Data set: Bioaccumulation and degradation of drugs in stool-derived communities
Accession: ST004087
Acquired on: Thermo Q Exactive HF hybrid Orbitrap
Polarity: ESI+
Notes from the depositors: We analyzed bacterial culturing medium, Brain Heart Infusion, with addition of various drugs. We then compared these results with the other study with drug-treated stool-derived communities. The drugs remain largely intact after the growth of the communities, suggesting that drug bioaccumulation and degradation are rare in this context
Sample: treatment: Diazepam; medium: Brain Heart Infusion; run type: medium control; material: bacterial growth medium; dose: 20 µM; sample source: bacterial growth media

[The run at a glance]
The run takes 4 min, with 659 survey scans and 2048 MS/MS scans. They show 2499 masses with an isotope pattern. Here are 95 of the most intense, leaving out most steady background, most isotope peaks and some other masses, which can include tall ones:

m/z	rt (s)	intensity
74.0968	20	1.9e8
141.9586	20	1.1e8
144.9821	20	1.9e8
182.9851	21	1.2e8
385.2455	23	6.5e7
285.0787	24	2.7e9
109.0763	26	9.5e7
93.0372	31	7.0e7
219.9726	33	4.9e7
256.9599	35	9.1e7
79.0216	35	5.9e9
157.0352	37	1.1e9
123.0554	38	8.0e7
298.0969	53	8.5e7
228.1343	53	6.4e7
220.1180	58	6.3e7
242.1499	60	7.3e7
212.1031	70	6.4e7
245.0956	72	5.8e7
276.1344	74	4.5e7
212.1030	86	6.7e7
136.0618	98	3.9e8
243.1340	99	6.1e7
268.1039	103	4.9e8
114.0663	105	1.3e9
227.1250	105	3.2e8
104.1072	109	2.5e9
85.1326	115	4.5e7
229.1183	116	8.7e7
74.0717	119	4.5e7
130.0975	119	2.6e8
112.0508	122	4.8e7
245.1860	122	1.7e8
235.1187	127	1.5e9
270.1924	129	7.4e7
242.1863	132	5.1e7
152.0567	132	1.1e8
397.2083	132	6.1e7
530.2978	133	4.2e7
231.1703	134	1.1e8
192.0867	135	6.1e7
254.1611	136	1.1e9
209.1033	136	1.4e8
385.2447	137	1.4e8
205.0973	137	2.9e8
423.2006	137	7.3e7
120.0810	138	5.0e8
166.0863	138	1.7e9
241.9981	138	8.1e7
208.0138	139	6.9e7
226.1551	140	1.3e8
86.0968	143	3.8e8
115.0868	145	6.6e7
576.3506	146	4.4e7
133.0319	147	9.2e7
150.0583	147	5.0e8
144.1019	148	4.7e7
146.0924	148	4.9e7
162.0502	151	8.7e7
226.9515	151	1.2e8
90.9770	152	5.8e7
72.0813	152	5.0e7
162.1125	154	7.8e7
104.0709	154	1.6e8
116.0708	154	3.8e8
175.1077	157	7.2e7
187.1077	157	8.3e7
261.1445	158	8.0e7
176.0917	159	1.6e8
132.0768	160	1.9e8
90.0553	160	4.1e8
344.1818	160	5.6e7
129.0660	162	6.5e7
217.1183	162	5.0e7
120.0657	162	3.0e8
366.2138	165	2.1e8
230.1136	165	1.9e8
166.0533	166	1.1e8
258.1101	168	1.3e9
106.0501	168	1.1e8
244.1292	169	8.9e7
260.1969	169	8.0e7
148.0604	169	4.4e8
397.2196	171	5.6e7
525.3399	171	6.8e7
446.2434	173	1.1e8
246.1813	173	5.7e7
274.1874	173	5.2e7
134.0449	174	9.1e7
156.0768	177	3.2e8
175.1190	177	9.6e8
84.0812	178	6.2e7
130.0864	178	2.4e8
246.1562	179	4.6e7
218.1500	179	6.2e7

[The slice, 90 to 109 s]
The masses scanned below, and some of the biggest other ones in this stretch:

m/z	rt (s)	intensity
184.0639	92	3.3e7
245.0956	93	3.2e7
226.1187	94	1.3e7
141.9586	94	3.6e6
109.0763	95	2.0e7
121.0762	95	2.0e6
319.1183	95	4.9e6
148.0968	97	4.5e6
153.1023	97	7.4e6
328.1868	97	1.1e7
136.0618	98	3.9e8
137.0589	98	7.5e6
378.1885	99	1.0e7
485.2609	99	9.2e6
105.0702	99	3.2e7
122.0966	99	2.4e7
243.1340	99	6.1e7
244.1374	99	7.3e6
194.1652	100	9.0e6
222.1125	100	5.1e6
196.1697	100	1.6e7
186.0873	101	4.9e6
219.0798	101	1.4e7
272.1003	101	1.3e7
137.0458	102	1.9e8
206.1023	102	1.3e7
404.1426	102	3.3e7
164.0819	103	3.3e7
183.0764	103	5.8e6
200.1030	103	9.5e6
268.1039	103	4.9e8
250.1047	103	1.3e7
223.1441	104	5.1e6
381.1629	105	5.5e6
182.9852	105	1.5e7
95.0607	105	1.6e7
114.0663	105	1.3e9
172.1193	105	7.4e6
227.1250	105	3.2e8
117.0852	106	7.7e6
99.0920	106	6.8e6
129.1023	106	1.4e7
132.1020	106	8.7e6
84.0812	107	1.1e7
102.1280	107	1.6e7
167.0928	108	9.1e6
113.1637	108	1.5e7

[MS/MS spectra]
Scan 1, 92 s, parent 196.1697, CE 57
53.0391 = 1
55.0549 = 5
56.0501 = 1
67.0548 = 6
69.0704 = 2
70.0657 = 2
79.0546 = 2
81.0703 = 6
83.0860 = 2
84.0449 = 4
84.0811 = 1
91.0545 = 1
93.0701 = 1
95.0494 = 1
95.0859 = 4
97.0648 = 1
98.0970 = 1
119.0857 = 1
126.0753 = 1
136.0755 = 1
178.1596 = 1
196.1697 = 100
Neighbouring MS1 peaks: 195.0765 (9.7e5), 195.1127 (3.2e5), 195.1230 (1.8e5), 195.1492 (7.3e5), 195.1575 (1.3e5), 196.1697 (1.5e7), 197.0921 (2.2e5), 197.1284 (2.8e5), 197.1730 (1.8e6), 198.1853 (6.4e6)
C12H22NO+; most likely C12H21NO as [M+H]+. No structure assigned. Estimated probability 0.74.
Possible structures for C12H21NO [M+H]+ (probability): 5-[(E)-oct-1-enyl]pyrrolidin-2-one, CCCCCCC=CC1CCC(=O)N1, p=16%; none of these, p=84%
Annotated peaks: 196.1697 C12H22NO+ precursor; 178.1596 C12H20N+; 119.0857 C9H11+; 98.0970 C6H12N+; 97.0648 C6H9O+; 95.0859 C7H11+; 95.0494 C6H7O+; 93.0701 C7H9+; 91.0545 C7H7+; 84.0811 C5H10N+; 84.0449 C4H6NO+; 83.0860 C6H11+; 81.0703 C6H9+; 79.0546 C6H7+; 70.0657 C4H8N+; 69.0704 C5H9+; 67.0548 C5H7+; 56.0501 C3H6N+; 55.0549 C4H7+; 53.0391 C4H5+

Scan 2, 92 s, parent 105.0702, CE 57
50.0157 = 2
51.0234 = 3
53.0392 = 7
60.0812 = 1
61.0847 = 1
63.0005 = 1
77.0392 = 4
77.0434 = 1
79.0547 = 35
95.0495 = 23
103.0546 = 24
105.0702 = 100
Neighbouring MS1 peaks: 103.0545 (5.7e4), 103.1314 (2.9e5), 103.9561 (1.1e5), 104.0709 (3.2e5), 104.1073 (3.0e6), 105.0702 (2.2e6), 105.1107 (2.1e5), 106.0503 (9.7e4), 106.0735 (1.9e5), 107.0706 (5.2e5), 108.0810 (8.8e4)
Composition C8H9+; not identified further.

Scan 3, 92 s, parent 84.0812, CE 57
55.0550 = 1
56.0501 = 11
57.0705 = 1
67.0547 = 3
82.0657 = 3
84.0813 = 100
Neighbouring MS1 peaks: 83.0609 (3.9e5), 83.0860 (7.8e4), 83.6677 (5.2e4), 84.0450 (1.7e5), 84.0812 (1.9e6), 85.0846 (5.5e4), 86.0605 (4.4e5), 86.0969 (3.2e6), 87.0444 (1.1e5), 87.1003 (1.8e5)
Neutral losses: NH3 to 67.0547, HCN to 57.0705, C2H4 to 56.0501. Low-mass fragments fit 82.0657 C5H8N+, 67.0547 C5H7+, 57.0705 C4H9+, 56.0501 C3H6N+.

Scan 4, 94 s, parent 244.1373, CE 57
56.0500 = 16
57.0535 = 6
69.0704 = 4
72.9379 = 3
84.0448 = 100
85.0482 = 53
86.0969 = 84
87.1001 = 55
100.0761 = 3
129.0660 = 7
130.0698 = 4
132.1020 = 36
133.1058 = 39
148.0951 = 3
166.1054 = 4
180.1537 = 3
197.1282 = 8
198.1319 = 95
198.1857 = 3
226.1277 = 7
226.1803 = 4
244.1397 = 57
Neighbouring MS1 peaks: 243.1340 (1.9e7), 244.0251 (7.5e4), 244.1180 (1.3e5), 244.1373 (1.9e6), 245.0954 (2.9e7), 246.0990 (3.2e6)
Composition C11H19N2O4+; not identified further. What was isolated is the M+1 isotope of that ion.

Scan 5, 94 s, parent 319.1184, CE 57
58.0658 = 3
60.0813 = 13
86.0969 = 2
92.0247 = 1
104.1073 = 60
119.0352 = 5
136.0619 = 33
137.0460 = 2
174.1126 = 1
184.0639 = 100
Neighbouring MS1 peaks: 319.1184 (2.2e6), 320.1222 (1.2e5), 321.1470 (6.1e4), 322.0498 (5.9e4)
Low-mass fragments fit 136.0619 C5H6N5+, 104.1073 C5H14NO+, 60.0813 C3H10N+. Often a marker: 136.0619 (protonated adenine), 104.1073 (choline); isomers are possible.

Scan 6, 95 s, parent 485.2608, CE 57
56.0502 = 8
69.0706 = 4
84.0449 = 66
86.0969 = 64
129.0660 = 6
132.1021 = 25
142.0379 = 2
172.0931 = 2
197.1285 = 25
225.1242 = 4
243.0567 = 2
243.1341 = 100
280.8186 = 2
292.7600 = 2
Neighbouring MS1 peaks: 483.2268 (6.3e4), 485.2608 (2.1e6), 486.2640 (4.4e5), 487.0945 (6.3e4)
Tentative composition C22H37N4O8+. Estimated probability 0.90. Likely class: Carboxylic acids and derivatives.
Annotated peaks: 243.1341 C11H19N2O4+; 197.1285 C10H17N2O2+; 132.1021 C6H14NO2+; 129.0660 C5H9N2O2+; 86.0969 C5H12N+; 84.0449 C4H6NO+; 56.0502 C3H6N+

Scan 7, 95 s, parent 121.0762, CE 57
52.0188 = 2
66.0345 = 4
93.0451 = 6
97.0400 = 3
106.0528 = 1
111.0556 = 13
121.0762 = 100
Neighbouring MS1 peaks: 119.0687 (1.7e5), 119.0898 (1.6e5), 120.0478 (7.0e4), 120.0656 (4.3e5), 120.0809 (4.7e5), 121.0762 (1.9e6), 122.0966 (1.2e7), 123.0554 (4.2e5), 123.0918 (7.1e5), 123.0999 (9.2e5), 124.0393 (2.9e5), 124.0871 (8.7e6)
Tentative composition C7H9N2+.

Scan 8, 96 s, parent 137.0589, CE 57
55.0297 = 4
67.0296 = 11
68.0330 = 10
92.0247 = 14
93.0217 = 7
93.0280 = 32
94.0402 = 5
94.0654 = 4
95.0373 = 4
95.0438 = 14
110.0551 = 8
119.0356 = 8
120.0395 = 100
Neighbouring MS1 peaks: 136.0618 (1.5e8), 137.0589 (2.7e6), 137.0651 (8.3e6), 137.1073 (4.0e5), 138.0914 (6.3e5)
Low-mass fragments fit 94.0402 C4H4N3+, 92.0247 C4H2N3+, 67.0296 C3H3N2+. The spectrum may be mixed.

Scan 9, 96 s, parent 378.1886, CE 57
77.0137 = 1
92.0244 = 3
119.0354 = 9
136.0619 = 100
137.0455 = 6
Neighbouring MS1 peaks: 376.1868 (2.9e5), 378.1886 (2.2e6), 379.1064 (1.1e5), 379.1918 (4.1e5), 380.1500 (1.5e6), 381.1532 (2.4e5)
Low-mass fragments fit 136.0619 C5H6N5+, 119.0354 C5H3N4+. Often a marker: 136.0619 (protonated adenine); isomers are possible.

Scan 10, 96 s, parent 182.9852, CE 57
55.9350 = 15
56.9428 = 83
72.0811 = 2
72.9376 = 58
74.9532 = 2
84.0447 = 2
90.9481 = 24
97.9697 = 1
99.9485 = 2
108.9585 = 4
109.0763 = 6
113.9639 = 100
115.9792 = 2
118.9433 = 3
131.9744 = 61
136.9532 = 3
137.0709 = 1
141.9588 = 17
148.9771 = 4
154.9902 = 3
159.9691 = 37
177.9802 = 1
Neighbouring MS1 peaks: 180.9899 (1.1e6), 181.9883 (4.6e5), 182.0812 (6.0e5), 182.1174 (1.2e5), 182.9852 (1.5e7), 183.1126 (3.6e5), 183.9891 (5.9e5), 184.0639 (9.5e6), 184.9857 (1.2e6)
Likely inorganic or metal-containing ion. Estimated probability 0.80.

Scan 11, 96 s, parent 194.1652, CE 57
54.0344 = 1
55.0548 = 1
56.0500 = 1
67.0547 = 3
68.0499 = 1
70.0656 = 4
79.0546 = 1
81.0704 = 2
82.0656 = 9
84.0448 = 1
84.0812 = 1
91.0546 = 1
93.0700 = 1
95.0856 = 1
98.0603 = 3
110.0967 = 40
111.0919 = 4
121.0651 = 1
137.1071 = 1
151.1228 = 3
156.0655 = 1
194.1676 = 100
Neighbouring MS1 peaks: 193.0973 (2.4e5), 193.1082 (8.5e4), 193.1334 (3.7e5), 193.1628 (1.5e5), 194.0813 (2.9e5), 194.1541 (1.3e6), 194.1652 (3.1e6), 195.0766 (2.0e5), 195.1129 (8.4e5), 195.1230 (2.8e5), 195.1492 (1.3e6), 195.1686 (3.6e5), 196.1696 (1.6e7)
Candidate ion formulas, none certain: C11H20N3+, score 0.82. The first would be C11H19N3 as [M+H]+. Under C11H20N3+: assigned ions: 151.1228 C9H15N2+, 111.0919 C6H11N2+, 110.0967 C7H12N+, 82.0656 C5H8N+, 81.0704 C6H9+, 70.0656 C4H8N+, 67.0547 C5H7+.

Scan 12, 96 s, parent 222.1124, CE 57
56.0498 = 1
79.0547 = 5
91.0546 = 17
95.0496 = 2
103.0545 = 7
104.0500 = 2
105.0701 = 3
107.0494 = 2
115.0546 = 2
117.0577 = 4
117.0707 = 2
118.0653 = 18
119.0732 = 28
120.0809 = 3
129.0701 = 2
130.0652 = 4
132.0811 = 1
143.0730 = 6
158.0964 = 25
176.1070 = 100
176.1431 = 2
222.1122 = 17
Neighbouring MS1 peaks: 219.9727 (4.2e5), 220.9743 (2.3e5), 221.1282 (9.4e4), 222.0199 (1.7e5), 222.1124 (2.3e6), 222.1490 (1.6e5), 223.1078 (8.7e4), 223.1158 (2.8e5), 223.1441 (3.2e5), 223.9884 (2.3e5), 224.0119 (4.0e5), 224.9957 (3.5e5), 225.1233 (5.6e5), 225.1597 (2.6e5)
Tentatively 2-(2-oxopropylamino)-3-phenylpropanoic acid, CC(=O)CNC(Cc1ccccc1)C(=O)O (C12H15NO3, [M+H]+). Estimated probability 0.65.
Possible structures for C12H15NO3 [M+H]+ (probability): 2-(2-oxopropylamino)-3-phenylpropanoic acid, CC(=O)CNC(Cc1ccccc1)C(=O)O, p=65%; none of these, p=35%
Annotated peaks: 222.1122 C12H16NO3+ precursor; 176.1070 C11H14NO+; 158.0964 C11H12N+; 119.0732 C8H9N+•; 118.0653 C8H8N+; 103.0545 C8H7+; 91.0546 C7H7+; 79.0547 C6H7+

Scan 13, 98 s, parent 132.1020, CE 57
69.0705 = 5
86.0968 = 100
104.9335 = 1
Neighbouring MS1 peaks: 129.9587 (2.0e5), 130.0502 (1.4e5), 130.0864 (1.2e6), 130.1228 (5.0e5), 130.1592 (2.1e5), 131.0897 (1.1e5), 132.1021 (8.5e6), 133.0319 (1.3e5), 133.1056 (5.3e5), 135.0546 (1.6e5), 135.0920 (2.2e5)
C6H14NO2+; most likely C6H13NO2 as [M+H]+. No structure assigned. Estimated probability 0.77. Likely class: Carboxylic acids and derivatives.
Possible structures for C6H13NO2 [M+H]+ (probability): Leucine, CC(C)CC(N)C(=O)O, p=34%; Isoleucine, CCC(C)C(N)C(=O)O, p=9%; none of these, p=57%
Annotated peaks: 86.0968 C5H12N+; 69.0705 C5H9+

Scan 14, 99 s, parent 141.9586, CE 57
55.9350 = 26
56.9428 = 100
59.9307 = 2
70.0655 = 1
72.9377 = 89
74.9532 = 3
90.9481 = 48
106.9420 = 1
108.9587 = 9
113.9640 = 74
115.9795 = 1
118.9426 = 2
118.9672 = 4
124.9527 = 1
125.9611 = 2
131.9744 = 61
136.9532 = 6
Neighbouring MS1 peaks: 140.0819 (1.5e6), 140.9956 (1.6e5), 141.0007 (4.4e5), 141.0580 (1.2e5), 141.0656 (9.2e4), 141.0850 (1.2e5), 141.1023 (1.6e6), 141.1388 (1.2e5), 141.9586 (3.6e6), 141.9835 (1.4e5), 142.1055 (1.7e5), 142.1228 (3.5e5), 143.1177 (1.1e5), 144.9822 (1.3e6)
Likely inorganic or metal-containing ion. Estimated probability 0.80.

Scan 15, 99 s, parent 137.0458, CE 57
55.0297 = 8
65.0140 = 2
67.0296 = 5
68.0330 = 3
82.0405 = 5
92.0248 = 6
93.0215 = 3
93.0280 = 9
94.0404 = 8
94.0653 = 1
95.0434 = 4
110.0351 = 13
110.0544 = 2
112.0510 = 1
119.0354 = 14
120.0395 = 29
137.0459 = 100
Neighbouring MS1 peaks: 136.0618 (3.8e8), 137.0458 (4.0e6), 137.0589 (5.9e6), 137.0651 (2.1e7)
C5H5N4O+; most likely C5H4N4O as [M+H]+. No structure assigned. Estimated probability 1.00. The spectrum may be mixed.
Possible structures for C5H4N4O [M+H]+ (probability): Hypoxanthine, Oc1ncnc2nc[nH]c12, p=38%; 2-Hydroxypurine, O=c1ncc2[nH]cnc2[nH]1, p=7%; Allopurinol, Oc1ncnc2n[nH]cc12, p=5%; 1,3-dihydroimidazo[4,5-b]pyrazin-2-one, O=c1[nH]c2nccnc2[nH]1, p=4%; none of these, p=46%
Annotated peaks: 137.0459 C5H5N4O+ precursor; 119.0354 C5H3N4+; 110.0351 C4H4N3O+; 94.0404 C4H4N3+; 92.0248 C4H2N3+; 82.0405 C3H4N3+; 67.0296 C3H3N2+; 65.0140 C3HN2+; 55.0297 C2H3N2+

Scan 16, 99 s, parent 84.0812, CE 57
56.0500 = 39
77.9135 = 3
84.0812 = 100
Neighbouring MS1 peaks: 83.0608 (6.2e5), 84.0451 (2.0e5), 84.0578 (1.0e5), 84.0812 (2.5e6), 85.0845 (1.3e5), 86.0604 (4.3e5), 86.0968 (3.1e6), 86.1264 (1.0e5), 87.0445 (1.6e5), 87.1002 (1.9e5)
Tentative composition C5H10N+. Estimated probability 0.84.
Annotated peaks: 84.0812 C5H10N+ precursor; 56.0500 C3H6N+

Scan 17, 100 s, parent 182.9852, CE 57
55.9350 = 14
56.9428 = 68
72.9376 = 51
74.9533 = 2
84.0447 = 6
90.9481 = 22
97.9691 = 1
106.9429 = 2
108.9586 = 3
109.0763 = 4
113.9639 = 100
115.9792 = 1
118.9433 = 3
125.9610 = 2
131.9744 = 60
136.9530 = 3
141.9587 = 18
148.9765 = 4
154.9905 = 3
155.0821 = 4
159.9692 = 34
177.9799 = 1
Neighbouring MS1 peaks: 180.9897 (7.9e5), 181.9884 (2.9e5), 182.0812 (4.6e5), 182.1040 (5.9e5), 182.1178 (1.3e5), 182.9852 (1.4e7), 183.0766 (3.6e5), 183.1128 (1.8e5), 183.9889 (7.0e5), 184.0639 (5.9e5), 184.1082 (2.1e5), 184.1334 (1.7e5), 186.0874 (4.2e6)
Likely inorganic or metal-containing ion. Estimated probability 0.80.

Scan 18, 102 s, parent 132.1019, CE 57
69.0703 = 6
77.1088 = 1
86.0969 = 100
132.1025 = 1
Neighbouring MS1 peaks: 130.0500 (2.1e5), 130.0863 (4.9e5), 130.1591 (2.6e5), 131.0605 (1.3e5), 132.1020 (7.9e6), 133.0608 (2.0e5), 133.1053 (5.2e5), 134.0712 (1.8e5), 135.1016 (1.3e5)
C6H14NO2+; most likely C6H13NO2 as [M+H]+. No structure assigned. Estimated probability 0.77. Likely class: Carboxylic acids and derivatives.
Possible structures for C6H13NO2 [M+H]+ (probability): Leucine, CC(C)CC(N)C(=O)O, p=34%; Isoleucine, CCC(C)C(N)C(=O)O, p=8%; Norleucine, CCCCC(N)C(=O)O, p=3%; none of these, p=55%
Annotated peaks: 132.1025 C6H14NO2+ precursor; 86.0969 C5H12N+; 69.0703 C5H9+

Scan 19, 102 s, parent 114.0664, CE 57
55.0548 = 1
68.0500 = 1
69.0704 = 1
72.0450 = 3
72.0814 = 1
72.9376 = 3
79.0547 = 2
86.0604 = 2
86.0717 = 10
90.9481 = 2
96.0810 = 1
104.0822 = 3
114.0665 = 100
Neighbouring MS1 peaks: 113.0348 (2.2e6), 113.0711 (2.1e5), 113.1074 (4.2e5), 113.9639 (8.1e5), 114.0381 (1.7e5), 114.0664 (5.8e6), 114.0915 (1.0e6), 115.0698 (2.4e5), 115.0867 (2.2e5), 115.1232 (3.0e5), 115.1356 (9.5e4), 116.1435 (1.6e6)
Composition C4H8N3O+; not identified further. May be an in-source fragment.

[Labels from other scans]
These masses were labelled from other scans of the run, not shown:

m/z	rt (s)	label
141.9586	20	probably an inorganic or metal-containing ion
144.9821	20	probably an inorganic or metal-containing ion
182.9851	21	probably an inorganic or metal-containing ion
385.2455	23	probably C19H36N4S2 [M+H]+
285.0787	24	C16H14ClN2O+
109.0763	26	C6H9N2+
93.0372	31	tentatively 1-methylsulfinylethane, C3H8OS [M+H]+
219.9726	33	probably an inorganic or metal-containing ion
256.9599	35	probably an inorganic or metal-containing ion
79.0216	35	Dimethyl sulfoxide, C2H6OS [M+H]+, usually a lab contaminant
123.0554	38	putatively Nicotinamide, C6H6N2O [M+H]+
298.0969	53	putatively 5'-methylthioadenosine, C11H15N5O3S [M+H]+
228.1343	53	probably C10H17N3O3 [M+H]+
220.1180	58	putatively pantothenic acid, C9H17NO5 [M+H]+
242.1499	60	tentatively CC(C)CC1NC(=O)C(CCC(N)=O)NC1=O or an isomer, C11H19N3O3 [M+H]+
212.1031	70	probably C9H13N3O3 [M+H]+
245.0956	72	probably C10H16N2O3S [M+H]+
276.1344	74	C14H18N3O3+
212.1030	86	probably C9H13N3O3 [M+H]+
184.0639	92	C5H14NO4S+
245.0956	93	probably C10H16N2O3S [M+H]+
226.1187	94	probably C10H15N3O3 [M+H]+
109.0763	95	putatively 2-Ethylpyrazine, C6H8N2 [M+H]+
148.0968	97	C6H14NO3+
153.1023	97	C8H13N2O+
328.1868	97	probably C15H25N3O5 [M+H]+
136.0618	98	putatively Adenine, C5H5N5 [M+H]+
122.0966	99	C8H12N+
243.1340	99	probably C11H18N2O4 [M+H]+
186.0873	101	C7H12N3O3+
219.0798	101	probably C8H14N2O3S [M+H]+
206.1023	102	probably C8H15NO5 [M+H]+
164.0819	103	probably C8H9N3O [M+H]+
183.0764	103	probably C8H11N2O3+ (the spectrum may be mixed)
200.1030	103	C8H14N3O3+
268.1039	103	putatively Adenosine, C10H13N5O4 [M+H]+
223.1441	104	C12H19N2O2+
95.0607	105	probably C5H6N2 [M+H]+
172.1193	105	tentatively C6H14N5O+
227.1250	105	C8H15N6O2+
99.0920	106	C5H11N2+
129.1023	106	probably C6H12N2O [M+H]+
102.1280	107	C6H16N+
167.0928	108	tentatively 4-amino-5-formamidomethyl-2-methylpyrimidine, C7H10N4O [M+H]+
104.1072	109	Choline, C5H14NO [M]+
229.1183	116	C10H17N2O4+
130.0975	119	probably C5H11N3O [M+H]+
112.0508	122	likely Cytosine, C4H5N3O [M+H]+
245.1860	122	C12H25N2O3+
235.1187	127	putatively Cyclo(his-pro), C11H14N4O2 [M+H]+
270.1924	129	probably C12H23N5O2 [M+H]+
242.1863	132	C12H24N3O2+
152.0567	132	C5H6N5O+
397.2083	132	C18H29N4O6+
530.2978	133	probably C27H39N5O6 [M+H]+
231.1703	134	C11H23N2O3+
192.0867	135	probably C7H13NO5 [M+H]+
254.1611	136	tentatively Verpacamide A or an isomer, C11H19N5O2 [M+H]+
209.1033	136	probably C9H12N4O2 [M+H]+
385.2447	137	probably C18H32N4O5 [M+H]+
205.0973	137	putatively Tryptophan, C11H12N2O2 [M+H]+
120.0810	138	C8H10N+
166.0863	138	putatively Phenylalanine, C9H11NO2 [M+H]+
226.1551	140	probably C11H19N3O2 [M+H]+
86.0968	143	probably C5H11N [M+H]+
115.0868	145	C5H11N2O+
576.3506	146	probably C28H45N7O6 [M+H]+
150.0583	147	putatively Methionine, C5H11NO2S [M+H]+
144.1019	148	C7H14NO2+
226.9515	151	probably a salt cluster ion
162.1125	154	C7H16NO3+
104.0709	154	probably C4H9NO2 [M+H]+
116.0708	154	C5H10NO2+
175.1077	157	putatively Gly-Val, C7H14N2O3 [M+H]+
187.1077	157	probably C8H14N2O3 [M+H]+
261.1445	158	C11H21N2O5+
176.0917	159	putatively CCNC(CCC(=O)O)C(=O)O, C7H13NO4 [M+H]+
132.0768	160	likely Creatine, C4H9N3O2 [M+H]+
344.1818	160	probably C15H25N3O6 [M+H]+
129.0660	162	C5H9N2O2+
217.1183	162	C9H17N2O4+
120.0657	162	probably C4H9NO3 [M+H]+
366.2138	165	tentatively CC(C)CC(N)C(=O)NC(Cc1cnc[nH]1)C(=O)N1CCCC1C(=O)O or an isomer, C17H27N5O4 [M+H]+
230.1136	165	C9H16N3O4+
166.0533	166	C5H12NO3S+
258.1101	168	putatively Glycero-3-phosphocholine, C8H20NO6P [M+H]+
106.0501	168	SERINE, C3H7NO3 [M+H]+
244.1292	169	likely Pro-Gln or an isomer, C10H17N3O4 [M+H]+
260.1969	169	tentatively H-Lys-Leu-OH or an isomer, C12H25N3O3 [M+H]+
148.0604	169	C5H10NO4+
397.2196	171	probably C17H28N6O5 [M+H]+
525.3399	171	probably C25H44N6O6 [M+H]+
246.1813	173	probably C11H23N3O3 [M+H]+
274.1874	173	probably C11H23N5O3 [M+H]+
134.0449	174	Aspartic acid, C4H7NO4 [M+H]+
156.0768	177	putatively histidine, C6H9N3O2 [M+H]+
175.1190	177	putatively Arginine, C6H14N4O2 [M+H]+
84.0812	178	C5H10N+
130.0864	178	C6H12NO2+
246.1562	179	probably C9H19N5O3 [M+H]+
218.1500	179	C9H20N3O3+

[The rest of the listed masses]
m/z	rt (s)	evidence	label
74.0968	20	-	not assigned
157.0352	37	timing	probably [2M+H]+ of the molecule that gives 79.0216 (Dimethyl sulfoxide), usually a lab contaminant
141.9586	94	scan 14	probably an inorganic or metal-containing ion
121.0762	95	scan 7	tentatively C7H9N2+
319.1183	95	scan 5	not assigned
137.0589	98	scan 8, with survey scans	probably an isotope peak of 136.0618
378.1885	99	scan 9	not assigned
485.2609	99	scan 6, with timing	probably [2M+H]+ of the molecule that gives 243.1340 (C11H18N2O4)
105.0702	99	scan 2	probably C8H9+
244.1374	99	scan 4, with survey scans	probably an isotope peak of 243.1340
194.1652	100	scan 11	not assigned
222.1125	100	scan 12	tentatively 2-(2-oxopropylamino)-3-phenylpropanoic acid, C12H15NO3 [M+H]+
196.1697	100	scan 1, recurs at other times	probably C12H21NO [M+H]+ (perhaps background, or a peak's tail)
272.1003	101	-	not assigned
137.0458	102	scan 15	probably C5H4N4O [M+H]+ (the spectrum may be mixed)
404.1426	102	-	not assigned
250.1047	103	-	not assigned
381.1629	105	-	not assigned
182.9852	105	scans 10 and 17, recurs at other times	probably an inorganic or metal-containing ion (perhaps background, or a peak's tail)
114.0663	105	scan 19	probably C4H8N3O+
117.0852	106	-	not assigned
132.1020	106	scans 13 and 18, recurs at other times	probably C6H13NO2 [M+H]+ (perhaps background, or a peak's tail)
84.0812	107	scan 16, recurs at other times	tentatively C5H10N+ (perhaps background, or a peak's tail)
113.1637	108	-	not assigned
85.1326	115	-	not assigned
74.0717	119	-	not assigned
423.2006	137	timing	probably [M+K]+ of the molecule that gives 385.2447 (C18H32N4O5)
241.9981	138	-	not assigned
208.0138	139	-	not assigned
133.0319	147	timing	probably [M+H-NH3]+ of the molecule that gives 150.0583 (putatively Methionine)
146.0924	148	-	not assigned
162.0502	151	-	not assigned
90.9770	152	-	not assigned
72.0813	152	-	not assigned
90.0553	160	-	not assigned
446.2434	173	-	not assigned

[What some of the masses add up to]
- At 35 s, 2 masses probably come from one molecule, Dimethyl sulfoxide (C2H6OS), usually a lab contaminant: 79.0216 [M+H]+ and 157.0352 [2M+H]+.
- At 99 s, 2 masses probably come from one molecule, C11H18N2O4: 243.1340 [M+H]+ and 485.2609 [2M+H]+.
- At 137 s, 2 masses probably come from one molecule, C18H32N4O5: 385.2447 [M+H]+ and 423.2006 [M+K]+.
- At 147 s, 2 masses probably come from one molecule, putatively Methionine (C5H11NO2S): 150.0583 [M+H]+ and 133.0319 [M+H-NH3]+.